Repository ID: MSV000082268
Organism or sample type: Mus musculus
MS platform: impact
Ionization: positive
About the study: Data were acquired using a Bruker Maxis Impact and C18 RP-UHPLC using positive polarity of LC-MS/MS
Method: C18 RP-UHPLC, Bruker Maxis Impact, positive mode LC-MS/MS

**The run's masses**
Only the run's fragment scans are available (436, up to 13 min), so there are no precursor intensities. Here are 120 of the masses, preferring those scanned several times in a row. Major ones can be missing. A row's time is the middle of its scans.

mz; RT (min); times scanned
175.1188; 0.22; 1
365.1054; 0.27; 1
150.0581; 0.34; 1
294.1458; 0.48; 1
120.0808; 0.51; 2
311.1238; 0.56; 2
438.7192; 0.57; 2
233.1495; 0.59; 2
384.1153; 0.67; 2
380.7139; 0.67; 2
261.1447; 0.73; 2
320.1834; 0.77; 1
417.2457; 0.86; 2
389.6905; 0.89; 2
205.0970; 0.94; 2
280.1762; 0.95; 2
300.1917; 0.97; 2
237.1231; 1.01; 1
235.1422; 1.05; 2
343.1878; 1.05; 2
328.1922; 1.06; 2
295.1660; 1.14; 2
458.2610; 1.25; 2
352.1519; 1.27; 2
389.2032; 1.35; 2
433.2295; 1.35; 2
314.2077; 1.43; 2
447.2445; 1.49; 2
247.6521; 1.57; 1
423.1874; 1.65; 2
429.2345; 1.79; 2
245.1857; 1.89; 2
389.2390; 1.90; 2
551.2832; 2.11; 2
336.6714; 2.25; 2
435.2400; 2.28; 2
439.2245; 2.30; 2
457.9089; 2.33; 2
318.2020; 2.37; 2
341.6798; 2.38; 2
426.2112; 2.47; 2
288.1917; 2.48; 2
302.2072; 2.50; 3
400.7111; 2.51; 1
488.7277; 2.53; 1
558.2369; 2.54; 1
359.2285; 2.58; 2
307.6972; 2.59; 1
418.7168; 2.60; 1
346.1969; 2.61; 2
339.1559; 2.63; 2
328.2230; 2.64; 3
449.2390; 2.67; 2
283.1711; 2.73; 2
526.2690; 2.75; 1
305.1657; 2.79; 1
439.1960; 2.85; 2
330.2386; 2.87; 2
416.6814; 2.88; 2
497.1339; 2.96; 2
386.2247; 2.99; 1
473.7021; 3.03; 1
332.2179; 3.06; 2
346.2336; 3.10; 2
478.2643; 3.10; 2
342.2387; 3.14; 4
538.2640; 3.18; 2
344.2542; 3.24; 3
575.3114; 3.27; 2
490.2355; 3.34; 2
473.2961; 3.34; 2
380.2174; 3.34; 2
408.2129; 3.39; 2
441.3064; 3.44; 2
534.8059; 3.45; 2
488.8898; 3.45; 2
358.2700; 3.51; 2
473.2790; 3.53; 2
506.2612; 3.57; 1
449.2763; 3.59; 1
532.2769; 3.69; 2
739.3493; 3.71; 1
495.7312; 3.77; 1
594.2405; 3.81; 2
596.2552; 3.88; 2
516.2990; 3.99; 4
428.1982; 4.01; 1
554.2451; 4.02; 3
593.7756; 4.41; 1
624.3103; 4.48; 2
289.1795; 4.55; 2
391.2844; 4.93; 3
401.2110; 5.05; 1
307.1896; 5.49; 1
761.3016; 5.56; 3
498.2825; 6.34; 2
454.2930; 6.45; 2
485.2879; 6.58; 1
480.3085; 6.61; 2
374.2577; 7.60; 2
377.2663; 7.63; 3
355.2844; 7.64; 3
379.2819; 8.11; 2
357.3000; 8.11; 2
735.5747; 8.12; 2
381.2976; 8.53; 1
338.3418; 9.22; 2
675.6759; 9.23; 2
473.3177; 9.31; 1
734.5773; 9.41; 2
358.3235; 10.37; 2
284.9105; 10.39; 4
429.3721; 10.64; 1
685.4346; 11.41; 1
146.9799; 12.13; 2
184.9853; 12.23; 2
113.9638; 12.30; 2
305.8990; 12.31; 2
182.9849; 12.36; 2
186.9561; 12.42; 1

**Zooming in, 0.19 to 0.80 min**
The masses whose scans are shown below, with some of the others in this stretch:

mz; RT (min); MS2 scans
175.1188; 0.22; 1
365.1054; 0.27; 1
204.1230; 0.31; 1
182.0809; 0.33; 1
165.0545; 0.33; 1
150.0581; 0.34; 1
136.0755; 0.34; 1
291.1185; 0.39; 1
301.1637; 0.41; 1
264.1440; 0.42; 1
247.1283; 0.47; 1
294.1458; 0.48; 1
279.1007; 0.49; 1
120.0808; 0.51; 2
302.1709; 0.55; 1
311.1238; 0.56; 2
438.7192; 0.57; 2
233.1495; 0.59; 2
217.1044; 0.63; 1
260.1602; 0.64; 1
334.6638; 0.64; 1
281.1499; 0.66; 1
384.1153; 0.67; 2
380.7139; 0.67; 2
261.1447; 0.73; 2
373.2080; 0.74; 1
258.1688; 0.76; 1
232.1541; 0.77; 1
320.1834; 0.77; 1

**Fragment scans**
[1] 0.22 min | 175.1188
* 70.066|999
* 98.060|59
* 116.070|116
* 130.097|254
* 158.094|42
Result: Likely Arginine, NC(N)=NCCCC(N)C(=O)O (C6H14N4O2, [M+H]+).

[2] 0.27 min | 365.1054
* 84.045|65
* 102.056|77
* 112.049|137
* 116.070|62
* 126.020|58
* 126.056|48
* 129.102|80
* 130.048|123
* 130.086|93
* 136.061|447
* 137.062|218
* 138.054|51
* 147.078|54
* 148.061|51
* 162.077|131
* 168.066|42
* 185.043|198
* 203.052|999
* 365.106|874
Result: Likely formula C12H22O11 ([M+Na]+, ion C12H22NaO11+). Class: Organooxygen compounds.
Peak assignments:
  365.106 = C12H22NaO11+ (precursor)
  203.052 = C6H12NaO6+
  185.043 = C6H10NaO5+
  147.078 = C8H12NaO+

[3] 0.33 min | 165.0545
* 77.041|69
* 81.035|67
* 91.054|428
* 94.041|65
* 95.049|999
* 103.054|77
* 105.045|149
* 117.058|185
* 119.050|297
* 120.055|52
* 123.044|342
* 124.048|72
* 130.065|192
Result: Composition C9H9O3+; not identified further. This scan alone may not settle the call.
Peak assignments:
  123.044 = C7H7O2+ (C2H2O lost)
  119.050 = C8H7O+ (CH2O2 lost)
  103.054 = C8H7+ (CH2O3 lost)
  95.049 = C6H7O+ (C3H2O2 lost)
  91.054 = C7H7+ (C2H2O3 lost)

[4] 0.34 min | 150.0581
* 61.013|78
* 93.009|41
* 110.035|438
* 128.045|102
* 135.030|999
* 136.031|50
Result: Composition C5H12NO2S+; not identified further. This scan alone may not settle the call. Much of the strong signal is not assigned to this ion.

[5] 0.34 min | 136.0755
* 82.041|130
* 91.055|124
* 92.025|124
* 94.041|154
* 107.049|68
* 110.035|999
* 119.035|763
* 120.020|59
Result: Composition C8H10NO+; not identified further. This scan alone may not settle the call.

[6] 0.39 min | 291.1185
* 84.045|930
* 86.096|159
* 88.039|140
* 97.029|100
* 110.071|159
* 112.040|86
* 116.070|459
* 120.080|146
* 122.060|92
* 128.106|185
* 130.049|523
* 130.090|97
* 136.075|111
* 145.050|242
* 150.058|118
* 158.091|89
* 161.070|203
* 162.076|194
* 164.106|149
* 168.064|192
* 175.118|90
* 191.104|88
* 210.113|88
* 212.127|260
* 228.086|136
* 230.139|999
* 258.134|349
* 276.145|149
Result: Likely formula C11H18N2O7 ([M+H]+, ion C11H19N2O7+).
Peak assignments:
  228.086 = C10H14NO5+ (CH5NO2 lost)
  164.106 = C10H14NO+
  162.076 = C6H12NO4+
  145.050 = C6H9O4+
  136.075 = C8H10NO+
  130.049 = C5H8NO3+
  128.106 = C7H14NO+
  122.060 = C7H8NO+
  116.070 = C5H10NO2+
  112.040 = C5H6NO2+
  97.029 = C5H5O2+
  88.039 = C3H6NO2+
  86.096 = C5H12N+
  84.045 = C4H6NO+
Chance of each structure for C11H18N2O7 [M+H]+:
  COC(=O)CCC(NC(=O)CCC(N)C(=O)O)C(=O)O (in silico): 15%
  NC(=O)CCC(NC(CCCC(=O)O)C(=O)O)C(=O)O: 6%
  something else: 79%

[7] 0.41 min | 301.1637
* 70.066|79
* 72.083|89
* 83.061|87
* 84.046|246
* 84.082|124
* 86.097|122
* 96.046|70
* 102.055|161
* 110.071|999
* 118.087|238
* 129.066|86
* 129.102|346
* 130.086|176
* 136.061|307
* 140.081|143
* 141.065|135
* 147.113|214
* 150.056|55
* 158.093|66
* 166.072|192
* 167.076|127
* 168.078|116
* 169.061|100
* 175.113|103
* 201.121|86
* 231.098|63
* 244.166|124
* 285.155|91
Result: Low-mass fragments fit 147.113 C6H15N2O2+, 140.081 C6H10N3O+, 130.086 C6H12NO2+, 129.066 C5H9N2O2+, 110.071 C5H8N3+, 102.055 C4H8NO2+, 70.066 C4H8N+. Commonly read as 110.071 (histidine immonium), though other structures fit.

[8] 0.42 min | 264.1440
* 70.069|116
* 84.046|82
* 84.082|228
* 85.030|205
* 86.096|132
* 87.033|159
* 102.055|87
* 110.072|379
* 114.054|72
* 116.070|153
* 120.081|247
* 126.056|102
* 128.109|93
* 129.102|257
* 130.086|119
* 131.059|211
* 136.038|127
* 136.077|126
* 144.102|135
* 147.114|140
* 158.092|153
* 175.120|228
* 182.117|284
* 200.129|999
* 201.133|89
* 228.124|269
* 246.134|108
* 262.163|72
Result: Ion formula probably C11H22NO6+.
Peak assignments:
  246.134 = C11H20NO5+ (H2O lost)
  228.124 = C11H18NO4+ (2 H2O lost)
  200.129 = C10H18NO3+ (CH2O2 + H2O lost)
  182.117 = C10H16NO2+
  144.102 = C7H14NO2+
  136.038 = C7H6NO2+
  130.086 = C6H12NO2+
  116.070 = C5H10NO2+
  102.055 = C4H8NO2+
  86.096 = C5H12N+
  84.082 = C5H10N+

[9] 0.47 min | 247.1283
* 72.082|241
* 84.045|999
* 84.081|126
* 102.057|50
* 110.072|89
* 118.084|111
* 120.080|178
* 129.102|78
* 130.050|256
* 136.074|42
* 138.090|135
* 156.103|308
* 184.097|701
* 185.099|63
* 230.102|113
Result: Likely formula C10H18N2O5 ([M+H]+, ion C10H19N2O5+). This scan alone may not settle the call.
Peak assignments:
  230.102 = C10H16NO5+ (NH3 lost)
  184.097 = C9H14NO3+ (CH5NO2 lost)
  156.103 = C8H14NO2+ (C2H5NO3 lost)
  130.050 = C5H8NO3+
  84.081 = C5H10N+
Chance of each structure for C10H18N2O5 [M+H]+:
  gamma-glutamylvaline, CC(C)C(NC(=O)CCC(N)C(=O)O)C(=O)O: 36%
  2-amino-5-[[(1S)-1-carboxybutyl]amino]-5-oxopentanoic acid, CCCC(NC(=O)CCC(N)C(=O)O)C(=O)O: 4%
  something else: 60%

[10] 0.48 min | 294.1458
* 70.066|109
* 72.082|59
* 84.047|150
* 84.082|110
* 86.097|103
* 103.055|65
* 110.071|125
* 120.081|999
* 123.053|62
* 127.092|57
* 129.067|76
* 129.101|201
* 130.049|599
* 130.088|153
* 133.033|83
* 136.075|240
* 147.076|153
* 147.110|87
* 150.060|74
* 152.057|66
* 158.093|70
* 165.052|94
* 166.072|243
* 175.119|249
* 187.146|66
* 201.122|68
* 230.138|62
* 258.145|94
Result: Likely Phe-Gln, NC(=O)CCC(NC(=O)C(N)Cc1ccccc1)C(=O)O or a close isomer (C14H19N3O4, [M+H]+). This scan alone may not settle the call.
Peak assignments:
  147.076 = C5H11N2O3+
  130.049 = C5H8NO3+
  129.067 = C5H9N2O2+
  110.071 = C5H8N3+
  103.055 = C8H7+
  86.097 = C5H12N+

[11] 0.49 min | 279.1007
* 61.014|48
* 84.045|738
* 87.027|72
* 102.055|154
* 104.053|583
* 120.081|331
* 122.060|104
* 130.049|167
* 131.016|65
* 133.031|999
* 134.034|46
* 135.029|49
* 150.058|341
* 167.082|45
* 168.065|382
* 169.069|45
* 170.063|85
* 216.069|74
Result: Likely gamma-Glutamylmethionine, CSCCC(NC(=O)CCC(N)C(=O)O)C(=O)O (C10H18N2O5S, [M+H]+).
Peak assignments:
  216.069 = C9H14NO3S+ (CH5NO2 lost)
  170.063 = C8H12NOS+
  168.065 = C8H10NO3+
  167.082 = C8H11N2O2+
  150.058 = C5H12NO2S+ (piece *NC(CCSC)C(=O)O)
  135.029 = C4H7O5+
  133.031 = C5H9O2S+ (piece *C(CCSC)C(=O)O)
  131.016 = C5H7O2S+
  130.049 = C5H8NO3+ (piece *C(=O)CCC(N)C(=O)O)
  122.060 = C7H8NO+
  104.053 = C4H10NS+
  102.055 = C4H8NO2+ (piece *CCC(N)C(=O)O)
  87.027 = C4H7S+
  84.045 = C4H6NO+
Chance of each structure for C10H18N2O5S [M+H]+:
  gamma-Glutamylmethionine, CSCCC(NC(=O)CCC(N)C(=O)O)C(=O)O: 78%
  something else: 22%

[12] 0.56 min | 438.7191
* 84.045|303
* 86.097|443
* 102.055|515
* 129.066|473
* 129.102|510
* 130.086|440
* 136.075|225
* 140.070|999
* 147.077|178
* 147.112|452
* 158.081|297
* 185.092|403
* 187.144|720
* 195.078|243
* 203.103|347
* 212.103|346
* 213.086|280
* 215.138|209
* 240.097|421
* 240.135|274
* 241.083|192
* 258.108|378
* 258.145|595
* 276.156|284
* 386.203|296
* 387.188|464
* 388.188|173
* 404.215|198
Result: Low-mass fragments fit 158.081 C7H12NO3+, 136.075 C8H10NO+, 130.086 C6H12NO2+, 129.066 C5H9N2O2+, 102.055 C4H8NO2+, 84.045 C4H6NO+. Commonly read as 136.075 (tyrosine immonium), 84.045 (glutamate or glutamine fragment), though other structures fit.

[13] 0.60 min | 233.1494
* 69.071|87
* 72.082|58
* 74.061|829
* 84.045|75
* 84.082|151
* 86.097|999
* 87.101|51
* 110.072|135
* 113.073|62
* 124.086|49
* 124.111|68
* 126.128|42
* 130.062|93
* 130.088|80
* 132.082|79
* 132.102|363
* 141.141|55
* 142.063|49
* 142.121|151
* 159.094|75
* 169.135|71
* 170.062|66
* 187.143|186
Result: Likely formula C10H20N2O4 ([M+H]+, ion C10H21N2O4+). This scan alone may not settle the call.
Peak assignments:
  187.143 = C9H19N2O2+ (CH2O2 lost)
  132.102 = C6H14NO2+
  126.128 = C8H16N+
  124.111 = C8H14N+
  86.097 = C5H12N+
  84.045 = C4H6NO+

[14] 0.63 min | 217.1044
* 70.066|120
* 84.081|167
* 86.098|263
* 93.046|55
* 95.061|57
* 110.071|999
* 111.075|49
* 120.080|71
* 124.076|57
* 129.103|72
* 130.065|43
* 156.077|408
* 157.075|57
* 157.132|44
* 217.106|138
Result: Low-mass fragments fit 124.076 C7H10NO+, 110.071 C5H8N3+, 84.081 C5H10N+, 70.066 C4H8N+. Commonly read as 110.071 (histidine immonium), 84.081 (lysine or pipecolate immonium), though other structures fit.

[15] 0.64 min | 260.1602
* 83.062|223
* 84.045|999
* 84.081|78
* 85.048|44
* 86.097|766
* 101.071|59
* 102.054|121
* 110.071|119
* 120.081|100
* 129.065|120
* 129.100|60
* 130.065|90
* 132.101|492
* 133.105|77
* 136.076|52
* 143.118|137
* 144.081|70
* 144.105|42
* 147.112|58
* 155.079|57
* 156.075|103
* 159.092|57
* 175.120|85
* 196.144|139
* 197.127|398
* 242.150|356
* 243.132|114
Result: Tentatively Gln-Leu, CC(C)CC(NC(=O)C(N)CCC(N)=O)C(=O)O or a related isomer (C11H21N3O4, [M+H]+). Class: Carboxylic acids and derivatives.
Peak assignments:
  242.150 = C11H20N3O3+ (H2O lost)
  196.144 = C10H18N3O+ (CH2O2 + H2O lost)
  159.092 = C10H11N2+
  147.112 = C6H15N2O2+
  144.081 = C10H10N+
  143.118 = C7H15N2O+
  136.076 = C8H10NO+
  132.101 = C6H14NO2+
  130.065 = C9H8N+
  129.065 = C5H9N2O2+
  110.071 = C5H8N3+
  102.054 = C4H8NO2+
  101.071 = C4H9N2O+
  86.097 = C5H12N+
  84.081 = C5H10N+
  84.045 = C4H6NO+

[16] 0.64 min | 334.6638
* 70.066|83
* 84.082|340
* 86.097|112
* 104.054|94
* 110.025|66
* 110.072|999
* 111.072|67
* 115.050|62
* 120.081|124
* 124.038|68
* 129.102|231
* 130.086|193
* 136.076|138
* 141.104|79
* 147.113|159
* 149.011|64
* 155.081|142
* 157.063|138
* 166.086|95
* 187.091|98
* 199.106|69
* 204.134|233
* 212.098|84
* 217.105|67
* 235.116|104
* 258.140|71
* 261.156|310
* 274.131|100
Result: Low-mass fragments fit 130.086 C6H12NO2+, 115.050 C4H7N2O2+, 110.072 C5H8N3+, 86.097 C5H12N+, 70.066 C4H8N+. Commonly read as 110.072 (histidine immonium), though other structures fit.

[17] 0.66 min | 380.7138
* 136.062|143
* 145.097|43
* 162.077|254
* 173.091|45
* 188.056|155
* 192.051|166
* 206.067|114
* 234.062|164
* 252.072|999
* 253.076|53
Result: Low-mass fragments fit 162.077 C7H8N5+, 136.062 C5H6N5+.

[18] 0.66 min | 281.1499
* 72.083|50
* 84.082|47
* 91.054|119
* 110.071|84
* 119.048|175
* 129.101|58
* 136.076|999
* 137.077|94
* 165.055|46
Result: Likely formula C14H20N2O4 ([M+H]+, ion C14H21N2O4+). This scan alone may not settle the call.
Peak assignments:
  165.055 = C9H9O3+
  136.076 = C8H10NO+
  91.054 = C7H7+
  84.082 = C5H10N+

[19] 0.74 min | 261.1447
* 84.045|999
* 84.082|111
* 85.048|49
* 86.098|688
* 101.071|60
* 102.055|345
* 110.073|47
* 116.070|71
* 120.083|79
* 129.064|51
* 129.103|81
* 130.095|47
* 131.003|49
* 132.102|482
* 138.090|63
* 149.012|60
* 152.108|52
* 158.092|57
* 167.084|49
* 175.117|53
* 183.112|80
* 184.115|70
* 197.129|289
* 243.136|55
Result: Likely formula C11H20N2O5 ([M+H]+, ion C11H21N2O5+). This scan alone may not settle the call.
Peak assignments:
  197.129 = C10H17N2O2+ (CH2O2 + H2O lost)
  183.112 = C9H15N2O2+ (C2H6O3 lost)
  132.102 = C6H14NO2+
  116.070 = C5H10NO2+
  102.055 = C4H8NO2+
  101.071 = C4H9N2O+
  84.082 = C5H10N+
  84.045 = C4H6NO+

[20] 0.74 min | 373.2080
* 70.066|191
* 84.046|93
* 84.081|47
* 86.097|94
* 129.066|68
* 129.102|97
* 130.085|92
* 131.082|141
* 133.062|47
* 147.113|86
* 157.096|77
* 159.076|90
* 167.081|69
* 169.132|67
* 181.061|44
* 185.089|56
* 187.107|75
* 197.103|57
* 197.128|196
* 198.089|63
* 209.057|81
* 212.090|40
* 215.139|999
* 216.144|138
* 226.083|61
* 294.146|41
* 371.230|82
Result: Likely formula C16H28N4O6 ([M+H]+, ion C16H29N4O6+).
Peak assignments:
  226.083 = C9H12N3O4+
  215.139 = C10H19N2O3+
  197.128 = C10H17N2O2+
  197.103 = C8H13N4O2+
  187.107 = C8H15N2O3+
  181.061 = C8H9N2O3+
  167.081 = C8H11N2O2+
  159.076 = C6H11N2O3+
  157.096 = C7H13N2O2+
  147.113 = C6H15N2O2+
  131.082 = C5H11N2O2+
  130.085 = C6H12NO2+
  129.066 = C5H9N2O2+
  86.097 = C5H12N+
  84.081 = C5H10N+

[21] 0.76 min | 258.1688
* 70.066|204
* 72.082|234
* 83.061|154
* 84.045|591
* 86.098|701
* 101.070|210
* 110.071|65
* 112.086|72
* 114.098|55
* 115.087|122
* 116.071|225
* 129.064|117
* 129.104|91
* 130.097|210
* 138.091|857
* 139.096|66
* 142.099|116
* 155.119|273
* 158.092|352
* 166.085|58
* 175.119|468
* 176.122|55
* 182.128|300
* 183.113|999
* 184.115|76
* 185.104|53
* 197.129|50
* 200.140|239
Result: Ion formula probably C13H24NO4+. The call may need more than this one scan.

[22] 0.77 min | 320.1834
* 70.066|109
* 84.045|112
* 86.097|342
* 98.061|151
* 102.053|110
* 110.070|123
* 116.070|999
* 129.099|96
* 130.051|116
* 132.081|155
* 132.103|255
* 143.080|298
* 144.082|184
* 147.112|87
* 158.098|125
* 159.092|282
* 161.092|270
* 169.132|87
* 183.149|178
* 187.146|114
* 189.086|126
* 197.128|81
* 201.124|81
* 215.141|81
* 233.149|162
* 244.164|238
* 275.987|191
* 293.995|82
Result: Low-mass fragments fit 161.092 C6H13N2O3+, 159.092 C10H11N2+, 147.112 C6H15N2O2+, 116.070 C5H10NO2+. Commonly read as 159.092 (tryptophan immonium), though other structures fit.

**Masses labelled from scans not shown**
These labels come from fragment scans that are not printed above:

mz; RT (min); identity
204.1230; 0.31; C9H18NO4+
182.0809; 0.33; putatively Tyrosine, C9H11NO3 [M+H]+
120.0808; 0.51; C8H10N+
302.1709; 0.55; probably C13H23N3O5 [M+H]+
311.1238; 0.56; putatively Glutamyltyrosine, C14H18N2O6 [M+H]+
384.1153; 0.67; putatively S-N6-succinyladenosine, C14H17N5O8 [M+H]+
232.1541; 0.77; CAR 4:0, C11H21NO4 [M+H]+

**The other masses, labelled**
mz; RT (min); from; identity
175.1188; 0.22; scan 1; likely Arginine, C6H14N4O2 [M+H]+
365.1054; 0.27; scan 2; probably C12H22O11 [M+Na]+
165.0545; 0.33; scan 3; probably C9H9O3+
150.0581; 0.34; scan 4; probably C5H12NO2S+ (the spectrum may be mixed)
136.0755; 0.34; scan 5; probably C8H10NO+
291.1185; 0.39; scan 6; probably C11H18N2O7 [M+H]+
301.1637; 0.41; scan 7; unassigned
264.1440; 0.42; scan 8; tentatively C11H22NO6+
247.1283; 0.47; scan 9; probably C10H18N2O5 [M+H]+
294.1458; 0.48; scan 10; likely Phe-Gln or an isomer, C14H19N3O4 [M+H]+
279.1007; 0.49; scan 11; likely gamma-Glutamylmethionine, C10H18N2O5S [M+H]+
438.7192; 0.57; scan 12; unassigned
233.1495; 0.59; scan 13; probably C10H20N2O4 [M+H]+
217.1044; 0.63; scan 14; unassigned
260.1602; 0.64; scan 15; tentatively Gln-Leu or an isomer, C11H21N3O4 [M+H]+
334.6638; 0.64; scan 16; unassigned
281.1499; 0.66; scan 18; probably C14H20N2O4 [M+H]+
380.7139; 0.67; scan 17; unassigned
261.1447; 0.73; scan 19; probably C11H20N2O5 [M+H]+
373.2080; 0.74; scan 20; probably C16H28N4O6 [M+H]+
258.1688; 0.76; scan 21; tentatively C13H24NO4+
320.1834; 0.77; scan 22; unassigned